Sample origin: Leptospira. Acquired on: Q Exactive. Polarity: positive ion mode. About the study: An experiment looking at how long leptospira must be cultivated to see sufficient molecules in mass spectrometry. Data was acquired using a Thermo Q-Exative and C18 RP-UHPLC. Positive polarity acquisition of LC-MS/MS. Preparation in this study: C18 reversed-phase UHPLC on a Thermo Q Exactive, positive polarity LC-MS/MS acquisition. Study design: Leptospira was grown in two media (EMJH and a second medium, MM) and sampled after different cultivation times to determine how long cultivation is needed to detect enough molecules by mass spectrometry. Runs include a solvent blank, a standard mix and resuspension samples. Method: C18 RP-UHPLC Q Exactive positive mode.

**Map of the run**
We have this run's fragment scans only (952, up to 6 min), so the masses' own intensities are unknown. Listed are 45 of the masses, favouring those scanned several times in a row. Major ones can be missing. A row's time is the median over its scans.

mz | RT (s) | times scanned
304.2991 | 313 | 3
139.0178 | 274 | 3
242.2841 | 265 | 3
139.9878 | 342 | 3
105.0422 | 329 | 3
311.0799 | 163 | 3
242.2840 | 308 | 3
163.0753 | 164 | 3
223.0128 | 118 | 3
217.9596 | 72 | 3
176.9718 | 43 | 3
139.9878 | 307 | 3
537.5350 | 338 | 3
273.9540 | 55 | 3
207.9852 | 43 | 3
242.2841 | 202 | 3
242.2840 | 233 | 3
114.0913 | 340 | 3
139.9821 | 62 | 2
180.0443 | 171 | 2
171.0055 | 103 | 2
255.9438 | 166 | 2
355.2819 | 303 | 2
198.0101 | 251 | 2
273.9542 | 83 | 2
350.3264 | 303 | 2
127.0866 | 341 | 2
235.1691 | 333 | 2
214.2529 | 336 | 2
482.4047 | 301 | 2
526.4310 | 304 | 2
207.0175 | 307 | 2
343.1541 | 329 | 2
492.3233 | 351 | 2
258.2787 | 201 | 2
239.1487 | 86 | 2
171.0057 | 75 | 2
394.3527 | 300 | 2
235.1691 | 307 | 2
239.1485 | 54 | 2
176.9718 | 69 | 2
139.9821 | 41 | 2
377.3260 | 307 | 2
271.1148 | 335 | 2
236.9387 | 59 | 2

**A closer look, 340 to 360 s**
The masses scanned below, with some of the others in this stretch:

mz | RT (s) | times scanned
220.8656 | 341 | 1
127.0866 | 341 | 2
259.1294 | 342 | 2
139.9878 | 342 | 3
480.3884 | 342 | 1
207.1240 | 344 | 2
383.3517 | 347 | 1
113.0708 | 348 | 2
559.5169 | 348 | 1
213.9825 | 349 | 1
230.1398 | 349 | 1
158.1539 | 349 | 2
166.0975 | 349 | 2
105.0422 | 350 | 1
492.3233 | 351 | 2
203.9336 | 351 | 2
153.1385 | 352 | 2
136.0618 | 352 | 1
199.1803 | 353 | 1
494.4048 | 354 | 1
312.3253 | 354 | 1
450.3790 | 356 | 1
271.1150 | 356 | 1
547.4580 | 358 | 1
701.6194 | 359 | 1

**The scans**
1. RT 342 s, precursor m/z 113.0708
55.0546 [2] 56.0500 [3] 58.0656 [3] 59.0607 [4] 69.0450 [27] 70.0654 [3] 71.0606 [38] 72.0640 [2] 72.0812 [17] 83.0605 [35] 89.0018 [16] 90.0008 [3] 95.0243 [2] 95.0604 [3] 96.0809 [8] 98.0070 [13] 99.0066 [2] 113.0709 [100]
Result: Likely formula C5H8N2O ([M+H]+, ion C5H9N2O+). Confidence 0.89.
Annotated peaks:
  m/z 55.0546 C4H7+ (CH2N2O lost)
  m/z 56.0500 C3H6N+ (C2H3NO lost)
  m/z 58.0656 C3H8N+ (C2HNO lost)
  m/z 59.0607 C2H7N2+ (C3H2O lost)
  m/z 69.0450 C3H5N2+ (C2H4O lost)
  m/z 70.0654 C4H8N+ (HNCO lost)
  m/z 71.0606 C3H7N2+ (C2H2O lost)
  m/z 83.0605 C4H7N2+ (CH2O lost)
  m/z 95.0604 C5H7N2+ (H2O lost)
  m/z 113.0709 C5H9N2O+ (precursor)

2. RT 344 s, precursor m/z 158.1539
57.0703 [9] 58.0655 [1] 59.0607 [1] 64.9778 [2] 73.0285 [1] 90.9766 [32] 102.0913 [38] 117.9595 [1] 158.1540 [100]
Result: Likely formula C9H19NO ([M+H]+, ion C9H20NO+). Confidence 0.99.
Annotated peaks:
  m/z 57.0703 C4H9+
  m/z 102.0913 C5H12NO+ (C4H8 lost)
  m/z 158.1540 C9H20NO+ (precursor)
Candidates for C9H19NO [M+H]+, with the chance of each:
  3-methyl-N-(2-methylpropyl)butanamide, CC(C)CNC(=O)CC(C)C 4%
  N,N-dibutylformamide, CCCCN(C=O)CCCC 4%
  N-(2-methylpropyl)pentanamide, CCCCC(=O)NCC(C)C 4%
  not listed 88%

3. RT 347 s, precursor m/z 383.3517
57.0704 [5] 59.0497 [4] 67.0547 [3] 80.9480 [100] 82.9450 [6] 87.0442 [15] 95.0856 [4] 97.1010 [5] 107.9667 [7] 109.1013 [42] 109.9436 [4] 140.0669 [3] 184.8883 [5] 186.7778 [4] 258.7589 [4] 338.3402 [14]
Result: Tentative composition C24H47O3+. Some main peaks are unassigned, so the spectrum may be mixed.

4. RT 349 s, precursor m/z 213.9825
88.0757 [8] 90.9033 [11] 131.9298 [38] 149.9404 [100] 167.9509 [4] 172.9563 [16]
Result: Likely inorganic or metal-containing ion. Confidence 0.80.

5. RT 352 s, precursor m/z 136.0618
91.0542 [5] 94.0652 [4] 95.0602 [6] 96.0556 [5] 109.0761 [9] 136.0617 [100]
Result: Ion formula C5H6N5+; adduct and structure open.

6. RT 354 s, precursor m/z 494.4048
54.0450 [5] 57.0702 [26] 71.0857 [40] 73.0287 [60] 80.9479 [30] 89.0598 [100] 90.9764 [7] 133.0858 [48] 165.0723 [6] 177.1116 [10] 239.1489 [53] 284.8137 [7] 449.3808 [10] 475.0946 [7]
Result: Likely formula C26H52O7 ([M+NH4]+, ion C26H56NO7+). Confidence 0.90. Likely class: Carboxylic acids and derivatives.
Annotated peaks:
  m/z 57.0702 C4H9+
  m/z 71.0857 C5H11+
  m/z 73.0287 C3H5O2+
  m/z 239.1489 C10H23O6+
Candidates for C26H52O7 [M+NH4]+, with the chance of each:
  CCCCCCCCCCCCCCCOCCOCCOCCOCCOCCOC=O (in silico) 9%
  CCCCCCCCCCCCCCCC(=O)OCCOCCOCCOCCOCCO 5%
  not listed 86%

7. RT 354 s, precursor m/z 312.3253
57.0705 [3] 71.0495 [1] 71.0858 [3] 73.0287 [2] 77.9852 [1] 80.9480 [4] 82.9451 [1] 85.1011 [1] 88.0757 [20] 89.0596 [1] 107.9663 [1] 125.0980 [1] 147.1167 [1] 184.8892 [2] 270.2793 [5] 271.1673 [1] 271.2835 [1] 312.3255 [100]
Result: Likely formula C20H41NO ([M+H]+, ion C20H42NO+). Confidence 0.95.
Annotated peaks:
  m/z 57.0705 C4H9+
  m/z 71.0495 C4H7O+
  m/z 71.0858 C5H11+
  m/z 85.1011 C6H13+
  m/z 88.0757 C4H10NO+
  m/z 270.2793 C17H36NO+ (C3H6 lost)
  m/z 312.3255 C20H42NO+ (precursor)
Candidates for C20H41NO [M+H]+, with the chance of each:
  N-hexadecylbutanamide, CCCCCCCCCCCCCCCCNC(=O)CCC 35%
  N-hexadecyl-2-methylpropanamide, CCCCCCCCCCCCCCCCNC(=O)C(C)C 4%
  not listed 61%

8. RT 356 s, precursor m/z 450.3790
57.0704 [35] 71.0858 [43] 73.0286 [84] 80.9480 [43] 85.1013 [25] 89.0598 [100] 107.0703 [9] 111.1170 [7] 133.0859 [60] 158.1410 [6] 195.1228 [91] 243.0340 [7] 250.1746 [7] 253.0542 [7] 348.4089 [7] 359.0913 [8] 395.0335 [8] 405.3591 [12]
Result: Likely formula C24H48O6 ([M+NH4]+, ion C24H52NO6+). Confidence 0.96. Likely class: Carboxylic acids and derivatives.
Annotated peaks:
  m/z 57.0704 C4H9+
  m/z 71.0858 C5H11+
  m/z 73.0286 C3H5O2+
  m/z 85.1013 C6H13+
  m/z 107.0703 C4H11O3+
  m/z 111.1170 C8H15+
  m/z 195.1228 C8H19O5+
  m/z 405.3591 C23H49O5+ (CH3NO lost)
Candidates for C24H48O6 [M+NH4]+, with the chance of each:
  CCCCCCCCCCCCCCCOCCOCCOCCOCCOC=O (in silico) 20%
  not listed 80%

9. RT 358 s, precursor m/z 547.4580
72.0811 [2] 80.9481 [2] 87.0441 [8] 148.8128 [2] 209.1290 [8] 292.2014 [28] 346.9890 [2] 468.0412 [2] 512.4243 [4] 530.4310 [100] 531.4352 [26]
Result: Tentative composition C32H59N4O3+. Confidence 0.82.
Annotated peaks:
  m/z 87.0441 C4H7O2+
  m/z 209.1290 C11H17N2O2+
  m/z 292.2014 C16H26N3O2+
  m/z 530.4310 C32H56N3O3+ (NH3 lost)

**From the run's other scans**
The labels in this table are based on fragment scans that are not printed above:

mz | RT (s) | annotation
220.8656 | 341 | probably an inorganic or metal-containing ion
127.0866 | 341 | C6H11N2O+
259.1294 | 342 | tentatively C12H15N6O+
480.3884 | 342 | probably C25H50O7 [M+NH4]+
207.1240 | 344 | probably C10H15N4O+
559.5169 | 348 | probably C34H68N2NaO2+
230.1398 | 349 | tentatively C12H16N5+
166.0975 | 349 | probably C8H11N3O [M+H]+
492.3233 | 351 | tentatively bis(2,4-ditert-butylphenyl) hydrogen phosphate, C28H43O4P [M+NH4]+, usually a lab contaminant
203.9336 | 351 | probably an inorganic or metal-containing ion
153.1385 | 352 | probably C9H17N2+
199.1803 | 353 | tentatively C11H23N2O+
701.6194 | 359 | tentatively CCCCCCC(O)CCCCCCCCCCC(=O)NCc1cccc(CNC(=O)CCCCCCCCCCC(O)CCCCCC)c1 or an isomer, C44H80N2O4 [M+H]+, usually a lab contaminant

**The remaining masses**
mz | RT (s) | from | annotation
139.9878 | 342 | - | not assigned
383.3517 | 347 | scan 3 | tentatively C24H47O3+ (the spectrum may be mixed)
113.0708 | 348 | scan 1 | probably C5H8N2O [M+H]+
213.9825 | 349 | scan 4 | probably an inorganic or metal-containing ion
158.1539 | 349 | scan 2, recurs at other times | probably C9H19NO [M+H]+ (perhaps background, or a peak's tail)
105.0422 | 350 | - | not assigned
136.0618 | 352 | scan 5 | probably C5H6N5+
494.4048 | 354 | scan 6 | probably C26H52O7 [M+NH4]+
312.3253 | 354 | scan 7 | probably C20H41NO [M+H]+
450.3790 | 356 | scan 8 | probably C24H48O6 [M+NH4]+
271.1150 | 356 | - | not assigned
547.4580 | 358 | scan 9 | tentatively C32H59N4O3+